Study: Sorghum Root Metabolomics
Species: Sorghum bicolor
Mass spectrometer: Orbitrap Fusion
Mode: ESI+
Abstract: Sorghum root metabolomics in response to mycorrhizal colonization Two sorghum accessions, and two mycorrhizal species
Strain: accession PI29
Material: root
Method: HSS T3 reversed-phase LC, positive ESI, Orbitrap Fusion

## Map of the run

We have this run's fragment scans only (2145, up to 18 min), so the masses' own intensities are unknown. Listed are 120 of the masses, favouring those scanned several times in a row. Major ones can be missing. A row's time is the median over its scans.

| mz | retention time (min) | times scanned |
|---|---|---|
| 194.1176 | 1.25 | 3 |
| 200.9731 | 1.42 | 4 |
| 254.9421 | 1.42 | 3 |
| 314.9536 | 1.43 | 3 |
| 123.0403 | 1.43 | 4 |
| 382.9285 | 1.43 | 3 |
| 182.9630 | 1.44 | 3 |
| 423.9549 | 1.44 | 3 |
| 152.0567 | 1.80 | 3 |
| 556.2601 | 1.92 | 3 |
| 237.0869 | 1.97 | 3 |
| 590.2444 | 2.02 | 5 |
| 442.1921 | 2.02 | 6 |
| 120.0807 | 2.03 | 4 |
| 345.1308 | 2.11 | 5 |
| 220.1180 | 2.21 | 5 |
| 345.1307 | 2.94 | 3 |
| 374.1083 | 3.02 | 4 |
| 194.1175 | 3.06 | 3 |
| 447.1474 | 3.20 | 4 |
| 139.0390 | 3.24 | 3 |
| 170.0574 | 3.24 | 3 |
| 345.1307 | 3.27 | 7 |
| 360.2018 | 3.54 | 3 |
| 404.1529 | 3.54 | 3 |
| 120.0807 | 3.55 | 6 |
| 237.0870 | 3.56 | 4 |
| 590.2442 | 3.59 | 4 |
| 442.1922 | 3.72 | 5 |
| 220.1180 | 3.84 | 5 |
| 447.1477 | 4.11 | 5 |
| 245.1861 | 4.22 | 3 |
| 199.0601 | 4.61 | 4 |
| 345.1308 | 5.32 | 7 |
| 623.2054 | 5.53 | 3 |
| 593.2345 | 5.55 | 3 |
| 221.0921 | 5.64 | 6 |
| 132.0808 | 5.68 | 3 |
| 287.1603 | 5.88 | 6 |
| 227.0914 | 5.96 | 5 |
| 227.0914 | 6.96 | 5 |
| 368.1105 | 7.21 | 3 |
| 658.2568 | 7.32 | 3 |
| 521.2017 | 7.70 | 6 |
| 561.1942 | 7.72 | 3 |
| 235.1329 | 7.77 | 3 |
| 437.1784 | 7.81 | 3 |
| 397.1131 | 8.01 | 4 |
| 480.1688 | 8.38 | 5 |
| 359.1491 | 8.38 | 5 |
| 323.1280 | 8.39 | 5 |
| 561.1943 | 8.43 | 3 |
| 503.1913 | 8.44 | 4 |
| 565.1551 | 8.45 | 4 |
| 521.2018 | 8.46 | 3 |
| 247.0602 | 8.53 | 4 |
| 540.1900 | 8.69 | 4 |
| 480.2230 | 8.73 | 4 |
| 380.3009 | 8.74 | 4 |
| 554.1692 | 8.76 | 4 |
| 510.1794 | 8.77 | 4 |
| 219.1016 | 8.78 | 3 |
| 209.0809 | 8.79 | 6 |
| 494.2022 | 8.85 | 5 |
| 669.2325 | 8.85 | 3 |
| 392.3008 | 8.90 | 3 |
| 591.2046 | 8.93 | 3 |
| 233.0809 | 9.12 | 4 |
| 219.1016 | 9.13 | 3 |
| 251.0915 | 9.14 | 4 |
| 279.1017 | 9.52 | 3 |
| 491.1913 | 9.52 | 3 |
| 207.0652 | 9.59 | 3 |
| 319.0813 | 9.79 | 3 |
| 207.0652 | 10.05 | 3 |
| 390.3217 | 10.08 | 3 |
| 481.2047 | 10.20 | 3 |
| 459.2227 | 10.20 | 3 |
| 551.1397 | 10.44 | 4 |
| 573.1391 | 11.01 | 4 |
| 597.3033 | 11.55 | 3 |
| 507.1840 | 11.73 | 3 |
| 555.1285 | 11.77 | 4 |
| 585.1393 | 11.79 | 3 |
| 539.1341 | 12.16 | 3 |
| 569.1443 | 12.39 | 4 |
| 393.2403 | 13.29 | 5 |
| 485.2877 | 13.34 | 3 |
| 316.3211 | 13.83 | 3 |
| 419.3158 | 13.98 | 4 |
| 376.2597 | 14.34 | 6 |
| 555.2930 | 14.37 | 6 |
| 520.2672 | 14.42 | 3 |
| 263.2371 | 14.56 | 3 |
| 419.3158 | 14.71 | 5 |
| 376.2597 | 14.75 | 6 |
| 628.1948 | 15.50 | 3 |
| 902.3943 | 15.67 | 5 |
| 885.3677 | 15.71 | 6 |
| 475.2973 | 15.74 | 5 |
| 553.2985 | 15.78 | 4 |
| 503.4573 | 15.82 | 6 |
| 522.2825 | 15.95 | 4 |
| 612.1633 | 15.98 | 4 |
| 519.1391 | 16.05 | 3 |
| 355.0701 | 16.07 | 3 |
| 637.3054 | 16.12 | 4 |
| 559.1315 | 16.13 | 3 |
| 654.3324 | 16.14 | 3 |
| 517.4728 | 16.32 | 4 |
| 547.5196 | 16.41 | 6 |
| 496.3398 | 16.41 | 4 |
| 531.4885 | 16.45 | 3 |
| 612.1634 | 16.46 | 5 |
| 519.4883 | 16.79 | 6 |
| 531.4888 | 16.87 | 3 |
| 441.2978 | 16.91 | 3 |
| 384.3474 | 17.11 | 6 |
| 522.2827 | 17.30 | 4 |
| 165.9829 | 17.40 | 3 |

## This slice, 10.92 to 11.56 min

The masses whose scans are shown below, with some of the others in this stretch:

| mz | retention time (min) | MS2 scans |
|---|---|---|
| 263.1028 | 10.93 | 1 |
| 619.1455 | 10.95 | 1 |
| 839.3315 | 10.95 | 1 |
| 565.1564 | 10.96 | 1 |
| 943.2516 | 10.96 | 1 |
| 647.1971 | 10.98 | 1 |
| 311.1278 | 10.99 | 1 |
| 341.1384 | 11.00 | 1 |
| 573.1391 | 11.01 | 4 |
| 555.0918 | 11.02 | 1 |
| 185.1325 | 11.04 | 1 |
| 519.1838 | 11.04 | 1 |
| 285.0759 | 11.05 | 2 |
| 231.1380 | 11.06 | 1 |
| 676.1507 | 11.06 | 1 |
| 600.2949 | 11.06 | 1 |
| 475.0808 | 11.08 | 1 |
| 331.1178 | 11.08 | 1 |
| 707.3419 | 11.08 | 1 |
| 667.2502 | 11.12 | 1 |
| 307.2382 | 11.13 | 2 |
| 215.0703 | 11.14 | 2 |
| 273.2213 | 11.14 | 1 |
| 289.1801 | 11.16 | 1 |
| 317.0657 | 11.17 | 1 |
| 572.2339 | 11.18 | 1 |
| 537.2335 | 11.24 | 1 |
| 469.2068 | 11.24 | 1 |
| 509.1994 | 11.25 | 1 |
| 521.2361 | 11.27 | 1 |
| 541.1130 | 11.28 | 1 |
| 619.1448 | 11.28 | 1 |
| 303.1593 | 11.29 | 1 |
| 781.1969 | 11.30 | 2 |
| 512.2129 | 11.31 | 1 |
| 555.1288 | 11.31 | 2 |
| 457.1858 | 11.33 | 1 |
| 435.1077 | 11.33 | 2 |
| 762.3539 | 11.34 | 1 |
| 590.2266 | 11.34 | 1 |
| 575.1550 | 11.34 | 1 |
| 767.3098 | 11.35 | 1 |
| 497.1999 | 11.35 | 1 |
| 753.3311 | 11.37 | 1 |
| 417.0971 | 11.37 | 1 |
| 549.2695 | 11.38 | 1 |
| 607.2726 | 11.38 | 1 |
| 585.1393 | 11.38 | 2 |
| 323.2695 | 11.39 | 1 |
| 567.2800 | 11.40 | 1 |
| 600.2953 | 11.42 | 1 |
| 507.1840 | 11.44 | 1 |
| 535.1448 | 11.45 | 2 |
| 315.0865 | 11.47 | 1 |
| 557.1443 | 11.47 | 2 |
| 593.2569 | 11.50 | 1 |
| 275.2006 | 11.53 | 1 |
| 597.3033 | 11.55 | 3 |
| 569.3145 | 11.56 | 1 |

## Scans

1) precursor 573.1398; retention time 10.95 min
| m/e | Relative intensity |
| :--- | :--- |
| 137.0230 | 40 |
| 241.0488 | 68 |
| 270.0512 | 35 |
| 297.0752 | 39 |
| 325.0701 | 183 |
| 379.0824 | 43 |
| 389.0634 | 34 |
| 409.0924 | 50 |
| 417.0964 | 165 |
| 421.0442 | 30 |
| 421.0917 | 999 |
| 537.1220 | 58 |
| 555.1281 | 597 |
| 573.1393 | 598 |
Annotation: Tentative composition C31H25O11+.
Fragment ions: 241.0488 C14H9O4+; 325.0701 C18H13O6+; 417.0964 C24H17O7+; 421.0917 C23H17O8+; 555.1281 C31H23O10+ loss of H2O; 573.1393 C31H25O11+ precursor

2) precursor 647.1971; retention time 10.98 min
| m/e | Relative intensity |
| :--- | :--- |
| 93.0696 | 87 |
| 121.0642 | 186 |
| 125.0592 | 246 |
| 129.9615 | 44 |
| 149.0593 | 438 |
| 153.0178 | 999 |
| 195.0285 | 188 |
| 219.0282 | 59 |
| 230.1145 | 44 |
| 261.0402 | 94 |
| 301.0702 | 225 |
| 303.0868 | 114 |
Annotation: Tentative composition C31H35O15+.
Fragment ions: 93.0696 C7H9+; 121.0642 C8H9O+; 125.0592 C7H9O2+; 149.0593 C9H9O2+; 153.0178 C7H5O4+; 195.0285 C9H7O5+; 219.0282 C11H7O5+; 301.0702 C16H13O6+

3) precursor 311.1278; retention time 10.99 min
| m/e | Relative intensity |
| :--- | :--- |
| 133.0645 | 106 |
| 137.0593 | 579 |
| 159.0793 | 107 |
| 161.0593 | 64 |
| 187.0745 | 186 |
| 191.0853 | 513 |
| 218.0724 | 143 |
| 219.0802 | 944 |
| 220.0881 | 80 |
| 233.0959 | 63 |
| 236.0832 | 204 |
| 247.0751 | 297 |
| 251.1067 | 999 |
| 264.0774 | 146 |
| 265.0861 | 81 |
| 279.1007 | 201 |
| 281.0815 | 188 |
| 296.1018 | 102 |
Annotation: Composition C19H19O4+; not identified further.
Fragment ions: 133.0645 C9H9O+; 137.0593 C8H9O2+; 159.0793 C11H11O+; 161.0593 C10H9O2+; 187.0745 C12H11O2+; 191.0853 C15H11+; 218.0724 C16H10O+•; 219.0802 C16H11O+ loss of C3H8O3; 233.0959 C17H13O+ loss of C2H6O3; 236.0832 C16H12O2+•; 247.0751 C17H11O2+; 251.1067 C17H15O2+ loss of C2H4O2; 264.0774 C17H12O3+•; 279.1007 C18H15O3+ loss of CH4O

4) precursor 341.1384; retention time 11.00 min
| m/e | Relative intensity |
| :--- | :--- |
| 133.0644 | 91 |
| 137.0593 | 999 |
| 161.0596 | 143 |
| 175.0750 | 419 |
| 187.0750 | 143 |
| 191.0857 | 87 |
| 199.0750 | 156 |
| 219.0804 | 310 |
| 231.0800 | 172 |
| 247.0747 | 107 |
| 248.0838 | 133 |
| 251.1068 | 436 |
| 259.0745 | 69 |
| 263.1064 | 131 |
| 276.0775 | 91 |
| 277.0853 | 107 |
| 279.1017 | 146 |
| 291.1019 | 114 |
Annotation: Composition C20H21O5+; not identified further.
Fragment ions: 133.0644 C9H9O+; 137.0593 C8H9O2+; 161.0596 C10H9O2+; 175.0750 C11H11O2+; 187.0750 C12H11O2+; 191.0857 C15H11+; 199.0750 C13H11O2+; 219.0804 C16H11O+; 231.0800 C17H11O+; 247.0747 C17H11O2+; 251.1068 C17H15O2+ loss of C3H6O3; 259.0745 C18H11O2+; 263.1064 C18H15O2+ loss of C2H6O3; 277.0853 C18H13O3+
Ranked candidates for C20H22O6 [M+H-H2O]+: Dehydrodiconiferyl alcohol, COc1cc(C2Oc3c(OC)cc(C=CCO)cc3C2CO)ccc1O, p=0.10; COc1cc(C2Oc3cc(C=CCO)cc(OC)c3C2CO)ccc1O, p=0.03; something else, p=0.87

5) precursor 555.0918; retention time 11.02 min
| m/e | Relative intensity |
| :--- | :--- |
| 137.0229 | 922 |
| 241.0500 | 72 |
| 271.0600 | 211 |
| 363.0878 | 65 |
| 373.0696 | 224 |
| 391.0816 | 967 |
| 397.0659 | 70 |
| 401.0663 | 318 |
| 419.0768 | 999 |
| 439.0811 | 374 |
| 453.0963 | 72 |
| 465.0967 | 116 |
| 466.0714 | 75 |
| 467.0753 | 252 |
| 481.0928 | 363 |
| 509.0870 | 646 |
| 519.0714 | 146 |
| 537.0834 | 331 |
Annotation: C30H19O11+; most likely C30H18O11 as [M+H]+. No structure assigned.

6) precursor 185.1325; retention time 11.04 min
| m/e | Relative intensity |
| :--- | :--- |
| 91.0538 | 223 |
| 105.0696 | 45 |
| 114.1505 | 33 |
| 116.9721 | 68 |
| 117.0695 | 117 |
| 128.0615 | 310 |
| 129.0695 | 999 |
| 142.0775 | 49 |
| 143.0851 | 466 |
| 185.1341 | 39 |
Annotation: Composition C14H17+; not identified further.
Fragment ions: 91.0538 C7H7+ loss of C7H10; 105.0696 C8H9+ loss of C6H8; 117.0695 C9H9+ loss of C5H8; 128.0615 C10H8+•; 129.0695 C10H9+ loss of C4H8; 143.0851 C11H11+ loss of C3H6; 185.1341 C14H17+ precursor

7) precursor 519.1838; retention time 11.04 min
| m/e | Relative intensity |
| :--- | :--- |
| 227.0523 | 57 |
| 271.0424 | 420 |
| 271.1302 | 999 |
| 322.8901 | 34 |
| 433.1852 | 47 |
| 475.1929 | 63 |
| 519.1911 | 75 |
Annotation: C24H32NaO11+; most likely C24H32O11 as [M+Na]+. No structure assigned.
Fragment ions: 227.0523 C8H12NaO6+; 271.0424 C9H12NaO8+; 271.1302 C15H20NaO3+; 433.1852 C23H29O8+ loss of CH3NaO3; 475.1929 C23H32NaO9+ loss of CO2

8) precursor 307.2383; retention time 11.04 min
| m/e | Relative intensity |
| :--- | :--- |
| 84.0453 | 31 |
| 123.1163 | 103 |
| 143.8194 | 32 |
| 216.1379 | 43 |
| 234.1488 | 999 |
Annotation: Composition C18H31N2O2+; not identified further.
Fragment ions: 123.1163 C9H15+; 234.1488 C14H20NO2+ loss of C4H11N
Ranked candidates for C18H30N2O2 [M+H]+: CC1CCC2C(=O)N(C3CC(C)(C)NC(C)(C)C3)C(=O)C2C1, p=0.23; CC1CCCc2c1c(O)n(C1CC(C)(C)NC(C)(C)C1)c2O, p=0.06; something else, p=0.71

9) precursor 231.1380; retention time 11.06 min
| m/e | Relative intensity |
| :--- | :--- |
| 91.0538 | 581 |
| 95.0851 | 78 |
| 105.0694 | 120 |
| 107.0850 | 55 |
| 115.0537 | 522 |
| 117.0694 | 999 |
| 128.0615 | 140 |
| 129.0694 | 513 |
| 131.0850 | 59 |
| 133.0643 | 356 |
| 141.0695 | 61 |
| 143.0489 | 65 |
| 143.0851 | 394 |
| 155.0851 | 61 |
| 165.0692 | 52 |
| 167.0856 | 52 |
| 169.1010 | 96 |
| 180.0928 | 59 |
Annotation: Composition C15H19O2+; not identified further.
Fragment ions: 91.0538 C7H7+; 95.0851 C7H11+; 105.0694 C8H9+; 107.0850 C8H11+; 115.0537 C9H7+; 117.0694 C9H9+; 128.0615 C10H8+•; 129.0694 C10H9+; 131.0850 C10H11+; 133.0643 C9H9O+ loss of C6H10O; 141.0695 C11H9+ loss of C4H10O2; 143.0489 C10H7O+ loss of C5H12O; 143.0851 C11H11+ loss of C4H8O2; 155.0851 C12H11+ loss of C3H8O2; 165.0692 C13H9+; 167.0856 C13H11+; 169.1010 C13H13+ loss of C2H6O2

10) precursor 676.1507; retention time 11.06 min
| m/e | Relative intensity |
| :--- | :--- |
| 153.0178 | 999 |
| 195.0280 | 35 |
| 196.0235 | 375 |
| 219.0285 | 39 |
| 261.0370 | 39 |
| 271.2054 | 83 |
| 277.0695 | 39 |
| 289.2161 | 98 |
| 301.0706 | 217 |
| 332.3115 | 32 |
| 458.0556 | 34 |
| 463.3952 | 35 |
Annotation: Tentative composition C30H30NO17+.
Fragment ions: 153.0178 C7H5O4+; 196.0235 C8H6NO5+; 301.0706 C16H13O6+

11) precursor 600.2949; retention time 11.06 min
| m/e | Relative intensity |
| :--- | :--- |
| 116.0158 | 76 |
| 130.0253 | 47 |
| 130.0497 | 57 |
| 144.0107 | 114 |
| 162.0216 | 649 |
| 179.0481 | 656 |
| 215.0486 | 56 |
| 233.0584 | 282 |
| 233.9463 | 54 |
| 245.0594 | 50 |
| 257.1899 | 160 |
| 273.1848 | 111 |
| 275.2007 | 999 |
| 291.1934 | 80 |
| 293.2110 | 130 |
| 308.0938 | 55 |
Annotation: Composition C28H46N3O9S+; not identified further. Class: Carboxylic acids and derivatives.
Fragment ions: 116.0158 C4H6NOS+; 130.0497 C5H8NO3+; 144.0107 C5H6NO2S+; 162.0216 C5H8NO3S+; 245.0594 C17H9O2+; 257.1899 C18H25O+; 273.1848 C18H25O2+; 275.2007 C18H27O2+; 293.2110 C18H29O3+; 308.0938 C15H18NO4S+

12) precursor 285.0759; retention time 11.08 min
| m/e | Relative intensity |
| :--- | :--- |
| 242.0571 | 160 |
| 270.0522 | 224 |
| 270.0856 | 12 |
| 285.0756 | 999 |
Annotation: [M+H]+ of C16H12O5; a weak lead is Acacetin, COc1ccc(-c2cc(=O)c3c(O)cc(O)cc3o2)cc1 or something close to it.
Fragment ions: 242.0571 C14H10O4+•; 270.0522 C15H10O5+•; 285.0756 C16H13O5+ precursor
Ranked candidates for C16H12O5 [M+H]+: Acacetin, COc1ccc(-c2cc(=O)c3c(O)cc(O)cc3o2)cc1, p=0.10; Genkwanin, COc1cc(O)c2c(=O)cc(-c3ccc(O)cc3)oc2c1, p=0.08; something else, p=0.82

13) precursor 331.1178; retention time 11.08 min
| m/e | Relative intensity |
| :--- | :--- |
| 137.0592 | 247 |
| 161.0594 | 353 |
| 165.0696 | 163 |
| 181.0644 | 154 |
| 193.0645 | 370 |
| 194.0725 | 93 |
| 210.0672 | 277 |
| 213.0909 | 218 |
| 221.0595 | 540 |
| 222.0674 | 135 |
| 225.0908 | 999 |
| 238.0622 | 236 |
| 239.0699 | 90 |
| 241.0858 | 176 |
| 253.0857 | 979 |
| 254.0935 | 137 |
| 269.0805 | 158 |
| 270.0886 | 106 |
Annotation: C18H19O6+; most likely C18H18O6 as [M+H]+. No structure assigned.
Fragment ions: 137.0592 C8H9O2+; 161.0594 C10H9O2+; 165.0696 C13H9+; 181.0644 C13H9O+; 193.0645 C14H9O+; 210.0672 C14H10O2+•; 213.0909 C14H13O2+; 221.0595 C15H9O2+; 222.0674 C15H10O2+•; 225.0908 C15H13O2+; 238.0622 C15H10O3+•; 239.0699 C15H11O3+ loss of C3H8O3; 241.0858 C15H13O3+ loss of C3H6O3; 253.0857 C16H13O3+ loss of C2H6O3; 254.0935 C16H14O3+•; 269.0805 C16H13O4+ loss of C2H6O2; 270.0886 C16H14O4+•
Ranked candidates for C18H18O6 [M+H]+: Ficusal, COc1cc(C2Oc3c(OC)cc(C=O)cc3C2CO)ccc1O, p=0.34; COc1cc(O)cc(C2Oc3c(OC)cc(C=O)cc3C2CO)c1, p=0.05; 3,4-bis(4-hydroxy-3-methoxyphenyl)oxolan-2-one, COc1cc(C2COC(=O)C2c2ccc(O)c(OC)c2)ccc1O, p=0.05; something else, p=0.56

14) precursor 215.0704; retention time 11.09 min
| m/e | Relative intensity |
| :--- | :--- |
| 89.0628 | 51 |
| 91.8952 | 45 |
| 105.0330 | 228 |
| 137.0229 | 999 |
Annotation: [M+H]+ of C13H10O3; a weak lead is 2,4-Dihydroxybenzophenone, O=C(c1ccccc1)c1ccc(O)cc1O or something close to it.
Fragment ions: 105.0330 C7H5O+; 137.0229 C7H5O3+ loss of C6H6
Ranked candidates for C13H10O3 [M+H]+: 2,4-Dihydroxybenzophenone, O=C(c1ccccc1)c1ccc(O)cc1O, p=0.41; something else, p=0.59

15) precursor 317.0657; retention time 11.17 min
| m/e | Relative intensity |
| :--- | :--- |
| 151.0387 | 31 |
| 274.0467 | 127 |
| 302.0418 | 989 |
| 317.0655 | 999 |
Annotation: Composition C16H13O7+; not identified further. Class: Flavonoids.
Fragment ions: 274.0467 C14H10O6+•; 302.0418 C15H10O7+•; 317.0655 C16H13O7+ precursor

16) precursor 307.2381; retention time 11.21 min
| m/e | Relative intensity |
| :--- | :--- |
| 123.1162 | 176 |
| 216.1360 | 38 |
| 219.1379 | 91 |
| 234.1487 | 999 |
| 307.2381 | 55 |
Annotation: Composition C18H31N2O2+; not identified further.
Fragment ions: 123.1162 C9H15+; 219.1379 C14H19O2+ loss of C4H12N2; 234.1487 C14H20NO2+ loss of C4H11N; 307.2381 C18H31N2O2+ precursor
Ranked candidates for C18H30N2O2 [M+H]+: CC1CCC2C(=O)N(C3CC(C)(C)NC(C)(C)C3)C(=O)C2C1, p=0.23; CC1CCCc2c1c(O)n(C1CC(C)(C)NC(C)(C)C1)c2O, p=0.06; something else, p=0.71

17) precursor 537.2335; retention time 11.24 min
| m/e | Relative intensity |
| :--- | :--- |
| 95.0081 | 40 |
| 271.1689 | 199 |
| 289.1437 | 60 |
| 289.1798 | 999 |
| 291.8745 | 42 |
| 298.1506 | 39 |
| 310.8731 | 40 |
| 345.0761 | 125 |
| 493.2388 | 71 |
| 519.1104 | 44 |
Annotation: Tentative composition C27H37O11+.
Fragment ions: 271.1689 C18H23O2+; 289.1798 C18H25O3+

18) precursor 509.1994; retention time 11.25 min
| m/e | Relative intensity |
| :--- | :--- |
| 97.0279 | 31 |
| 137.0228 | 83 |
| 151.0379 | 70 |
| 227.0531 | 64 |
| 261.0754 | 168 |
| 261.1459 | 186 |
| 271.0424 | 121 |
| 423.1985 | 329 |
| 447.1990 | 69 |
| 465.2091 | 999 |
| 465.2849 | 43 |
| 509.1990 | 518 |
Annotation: C23H34NaO11+; most likely C23H34O11 as [M+Na]+. No structure assigned.
Fragment ions: 137.0228 C7H5O3+; 151.0379 C8H7O3+; 261.0754 C14H13O5+; 261.1459 C14H22NaO3+; 271.0424 C9H12NaO8+; 423.1985 C20H32NaO8+ loss of C3H2O3; 465.2091 C22H34NaO9+ loss of CO2; 509.1990 C23H34NaO11+ precursor

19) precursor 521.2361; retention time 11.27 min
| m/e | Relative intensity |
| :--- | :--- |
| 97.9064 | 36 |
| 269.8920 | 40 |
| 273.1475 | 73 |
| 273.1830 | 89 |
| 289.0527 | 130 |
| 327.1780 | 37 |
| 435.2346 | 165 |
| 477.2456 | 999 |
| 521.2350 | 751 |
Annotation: C25H38NaO10+; most likely C25H38O10 as [M+Na]+. No structure assigned.
Fragment ions: 273.1475 C17H21O3+; 289.0527 C9H14NaO9+; 435.2346 C22H36NaO7+ loss of C3H2O3; 477.2456 C24H38NaO8+ loss of CO2; 521.2350 C25H38NaO10+ precursor

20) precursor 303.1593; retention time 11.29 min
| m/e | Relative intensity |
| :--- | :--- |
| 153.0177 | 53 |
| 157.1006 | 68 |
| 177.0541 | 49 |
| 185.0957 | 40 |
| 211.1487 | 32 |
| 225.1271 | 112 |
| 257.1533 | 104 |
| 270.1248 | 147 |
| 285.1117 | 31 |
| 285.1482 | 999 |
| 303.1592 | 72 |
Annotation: Composition C18H23O4+; not identified further.
Fragment ions: 153.0177 C7H5O4+; 157.1006 C12H13+; 177.0541 C10H9O3+; 185.0957 C13H13O+; 225.1271 C16H17O+ loss of C2H6O3; 257.1533 C17H21O2+ loss of CH2O2; 270.1248 C17H18O3+•; 285.1482 C18H21O3+ loss of H2O; 303.1592 C18H23O4+ precursor

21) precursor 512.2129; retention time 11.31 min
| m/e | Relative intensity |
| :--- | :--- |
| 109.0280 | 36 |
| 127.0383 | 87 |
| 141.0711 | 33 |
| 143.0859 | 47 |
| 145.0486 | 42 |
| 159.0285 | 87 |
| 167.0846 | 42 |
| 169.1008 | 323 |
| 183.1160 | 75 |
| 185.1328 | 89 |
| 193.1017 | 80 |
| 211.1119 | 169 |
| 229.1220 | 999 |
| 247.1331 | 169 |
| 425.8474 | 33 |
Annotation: C24H34NO11+; most likely C24H30O11 as [M+NH4]+. No structure assigned.
Fragment ions: 127.0383 C6H7O3+; 143.0859 C11H11+; 145.0486 C6H9O4+; 159.0285 C6H7O5+; 167.0846 C13H11+; 169.1008 C13H13+; 183.1160 C14H15+; 185.1328 C14H17+; 211.1119 C15H15O+; 229.1220 C15H17O2+; 247.1331 C15H19O3+

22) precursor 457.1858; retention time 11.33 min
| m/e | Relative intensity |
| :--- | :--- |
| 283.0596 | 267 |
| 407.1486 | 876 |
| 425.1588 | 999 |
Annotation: Composition C25H29O8+; not identified further.
Fragment ions: 283.0596 C16H11O5+; 407.1486 C24H23O6+; 425.1588 C24H25O7+ loss of CH4O

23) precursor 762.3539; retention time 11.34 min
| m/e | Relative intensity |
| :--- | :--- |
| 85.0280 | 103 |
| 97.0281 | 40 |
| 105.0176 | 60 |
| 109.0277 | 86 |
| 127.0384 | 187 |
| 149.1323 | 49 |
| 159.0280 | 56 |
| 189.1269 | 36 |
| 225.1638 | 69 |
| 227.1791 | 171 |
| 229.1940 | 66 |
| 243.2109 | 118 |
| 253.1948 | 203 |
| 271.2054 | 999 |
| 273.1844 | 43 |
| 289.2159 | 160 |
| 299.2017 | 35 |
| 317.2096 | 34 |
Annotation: C35H56NO17+; most likely C35H52O17 as [M+NH4]+. No structure assigned. Class: Prenol lipids.
Fragment ions: 85.0280 C4H5O2+; 97.0281 C5H5O2+; 105.0176 C3H5O4+; 109.0277 C6H5O2+; 127.0384 C6H7O3+; 149.1323 C11H17+; 159.0280 C6H7O5+; 225.1638 C17H21+; 227.1791 C17H23+; 229.1940 C17H25+; 243.2109 C18H27+; 253.1948 C19H25+; 271.2054 C19H27O+; 273.1844 C18H25O2+; 289.2159 C19H29O2+

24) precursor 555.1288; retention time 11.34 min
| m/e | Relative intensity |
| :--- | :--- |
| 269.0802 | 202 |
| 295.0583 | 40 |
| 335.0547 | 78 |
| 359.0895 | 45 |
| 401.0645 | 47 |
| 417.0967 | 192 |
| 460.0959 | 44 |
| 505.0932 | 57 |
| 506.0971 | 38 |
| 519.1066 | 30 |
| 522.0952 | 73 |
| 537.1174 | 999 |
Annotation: C31H23O10+; most likely C31H22O10 as [M+H]+. No structure assigned.
Fragment ions: 269.0802 C16H13O4+; 295.0583 C17H11O5+; 335.0547 C19H11O6+; 359.0895 C22H15O5+; 401.0645 C23H13O7+; 417.0967 C24H17O7+; 537.1174 C31H21O9+ loss of H2O

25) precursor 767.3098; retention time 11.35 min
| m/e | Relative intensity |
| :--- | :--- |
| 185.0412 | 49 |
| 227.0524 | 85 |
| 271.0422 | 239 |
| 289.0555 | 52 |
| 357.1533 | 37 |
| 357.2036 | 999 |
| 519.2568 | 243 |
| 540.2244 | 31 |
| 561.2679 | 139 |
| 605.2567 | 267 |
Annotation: Elutes with scan 23, and the two masses fit one molecule, C35H52O17, as [M+NH4]+ there and [M+Na]+ here. That would make the ion C35H52NaO17+.

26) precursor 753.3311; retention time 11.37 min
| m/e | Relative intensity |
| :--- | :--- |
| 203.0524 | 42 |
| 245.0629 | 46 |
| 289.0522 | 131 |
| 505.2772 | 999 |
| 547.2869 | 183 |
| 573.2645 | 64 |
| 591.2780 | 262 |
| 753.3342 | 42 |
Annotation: C35H54NaO16+; most likely C35H54O16 as [M+Na]+. No structure assigned.
Fragment ions: 203.0524 C6H12NaO6+; 245.0629 C8H14NaO7+; 289.0522 C9H14NaO9+; 505.2772 C28H41O8+; 573.2645 C29H42NaO10+; 591.2780 C31H43O11+; 753.3342 C35H54NaO16+ precursor

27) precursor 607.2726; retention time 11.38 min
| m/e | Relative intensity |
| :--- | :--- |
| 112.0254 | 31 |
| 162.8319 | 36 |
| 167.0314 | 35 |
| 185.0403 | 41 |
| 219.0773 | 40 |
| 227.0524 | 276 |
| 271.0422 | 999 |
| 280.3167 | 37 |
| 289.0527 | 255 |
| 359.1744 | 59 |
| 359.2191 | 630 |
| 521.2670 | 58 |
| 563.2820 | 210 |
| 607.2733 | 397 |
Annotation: C29H44NaO12+; most likely C29H44O12 as [M+Na]+. No structure assigned. Class: Prenol lipids.
Fragment ions: 219.0773 C14H12NaO+; 227.0524 C8H12NaO6+; 271.0422 C9H12NaO8+; 289.0527 C9H14NaO9+; 359.2191 C20H32NaO4+; 563.2820 C28H44NaO10+ loss of CO2; 607.2733 C29H44NaO12+ precursor

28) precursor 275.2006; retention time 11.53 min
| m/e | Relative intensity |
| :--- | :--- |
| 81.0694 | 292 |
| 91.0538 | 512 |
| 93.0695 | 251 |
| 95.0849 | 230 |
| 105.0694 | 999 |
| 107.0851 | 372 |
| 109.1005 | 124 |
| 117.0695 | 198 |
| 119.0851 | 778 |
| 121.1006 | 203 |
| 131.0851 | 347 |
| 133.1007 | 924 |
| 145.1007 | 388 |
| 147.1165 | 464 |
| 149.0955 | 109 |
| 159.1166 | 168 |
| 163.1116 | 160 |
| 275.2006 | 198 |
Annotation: Composition C18H27O2+; not identified further. Class: Fatty Acyls.
Fragment ions: 81.0694 C6H9+; 91.0538 C7H7+; 93.0695 C7H9+; 95.0849 C7H11+; 105.0694 C8H9+; 107.0851 C8H11+; 109.1005 C8H13+; 117.0695 C9H9+; 119.0851 C9H11+; 121.1006 C9H13+; 131.0851 C10H11+; 133.1007 C10H13+; 145.1007 C11H13+; 147.1165 C11H15+; 149.0955 C10H13O+; 159.1166 C12H15+; 163.1116 C11H15O+; 275.2006 C18H27O2+ precursor

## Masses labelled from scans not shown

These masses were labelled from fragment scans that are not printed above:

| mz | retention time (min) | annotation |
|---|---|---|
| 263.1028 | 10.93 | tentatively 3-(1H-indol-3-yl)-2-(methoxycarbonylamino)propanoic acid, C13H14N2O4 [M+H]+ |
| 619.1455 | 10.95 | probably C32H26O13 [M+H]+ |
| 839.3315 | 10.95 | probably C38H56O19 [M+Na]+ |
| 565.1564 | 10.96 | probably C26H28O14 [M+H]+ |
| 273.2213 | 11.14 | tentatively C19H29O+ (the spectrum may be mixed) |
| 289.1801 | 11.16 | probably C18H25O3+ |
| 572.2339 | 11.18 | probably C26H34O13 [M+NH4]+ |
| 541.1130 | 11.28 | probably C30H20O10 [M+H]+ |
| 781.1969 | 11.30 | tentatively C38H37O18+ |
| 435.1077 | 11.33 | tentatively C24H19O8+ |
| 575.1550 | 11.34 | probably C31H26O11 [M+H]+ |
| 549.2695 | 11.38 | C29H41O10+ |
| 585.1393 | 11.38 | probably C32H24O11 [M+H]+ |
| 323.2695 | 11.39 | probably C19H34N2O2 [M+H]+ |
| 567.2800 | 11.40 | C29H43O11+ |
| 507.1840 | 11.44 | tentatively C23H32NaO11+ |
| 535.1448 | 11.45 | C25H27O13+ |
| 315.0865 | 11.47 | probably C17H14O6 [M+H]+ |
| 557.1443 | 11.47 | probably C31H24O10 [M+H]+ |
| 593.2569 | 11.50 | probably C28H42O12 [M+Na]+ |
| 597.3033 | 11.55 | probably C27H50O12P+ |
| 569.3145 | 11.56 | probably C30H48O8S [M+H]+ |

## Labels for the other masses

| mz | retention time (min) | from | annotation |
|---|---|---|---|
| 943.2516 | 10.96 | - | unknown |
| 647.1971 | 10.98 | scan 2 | tentatively C31H35O15+ |
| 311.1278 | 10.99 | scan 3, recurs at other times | C19H19O4+ (perhaps background, or a peak's tail) |
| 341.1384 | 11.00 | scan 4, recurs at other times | C20H21O5+ (perhaps background, or a peak's tail) |
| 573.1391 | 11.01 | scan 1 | tentatively C31H25O11+ |
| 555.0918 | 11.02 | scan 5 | probably C30H18O11 [M+H]+ |
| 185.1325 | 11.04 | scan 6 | C14H17+ |
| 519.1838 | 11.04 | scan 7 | probably C24H32O11 [M+Na]+ |
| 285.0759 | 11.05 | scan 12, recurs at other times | tentatively Acacetin or an isomer, C16H12O5 [M+H]+ (perhaps background, or a peak's tail) |
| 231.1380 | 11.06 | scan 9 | C15H19O2+ |
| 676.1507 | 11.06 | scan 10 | tentatively C30H30NO17+ |
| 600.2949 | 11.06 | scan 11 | C28H46N3O9S+ |
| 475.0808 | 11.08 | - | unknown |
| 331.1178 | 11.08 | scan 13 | probably C18H18O6 [M+H]+ |
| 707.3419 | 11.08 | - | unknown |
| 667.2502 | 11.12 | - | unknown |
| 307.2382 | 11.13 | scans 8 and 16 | C18H31N2O2+ |
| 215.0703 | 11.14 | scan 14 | tentatively 2,4-Dihydroxybenzophenone or an isomer, C13H10O3 [M+H]+, usually a lab contaminant |
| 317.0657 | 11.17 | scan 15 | C16H13O7+ |
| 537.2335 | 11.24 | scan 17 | tentatively C27H37O11+ |
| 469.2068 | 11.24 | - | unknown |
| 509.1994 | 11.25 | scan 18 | probably C23H34O11 [M+Na]+ |
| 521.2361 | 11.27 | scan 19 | probably C25H38O10 [M+Na]+ |
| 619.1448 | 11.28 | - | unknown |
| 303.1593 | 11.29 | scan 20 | C18H23O4+ |
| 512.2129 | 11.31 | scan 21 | probably C24H30O11 [M+NH4]+ |
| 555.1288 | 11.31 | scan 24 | probably C31H22O10 [M+H]+ |
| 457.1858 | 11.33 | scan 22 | C25H29O8+ |
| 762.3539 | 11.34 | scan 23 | probably C35H52O17 [M+NH4]+ |
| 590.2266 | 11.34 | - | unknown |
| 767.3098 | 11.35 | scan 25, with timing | probably [M+Na]+ of the molecule that gives 762.3539 (C35H52O17) |
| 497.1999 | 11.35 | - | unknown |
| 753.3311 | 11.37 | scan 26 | probably C35H54O16 [M+Na]+ |
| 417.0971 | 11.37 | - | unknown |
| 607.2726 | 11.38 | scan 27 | probably C29H44O12 [M+Na]+ |
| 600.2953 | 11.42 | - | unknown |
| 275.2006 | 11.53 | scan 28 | C18H27O2+ |

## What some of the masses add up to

- At 11.34 min, 2 masses probably come from one molecule, C35H52O17: 762.3539 [M+NH4]+ and 767.3098 [M+Na]+.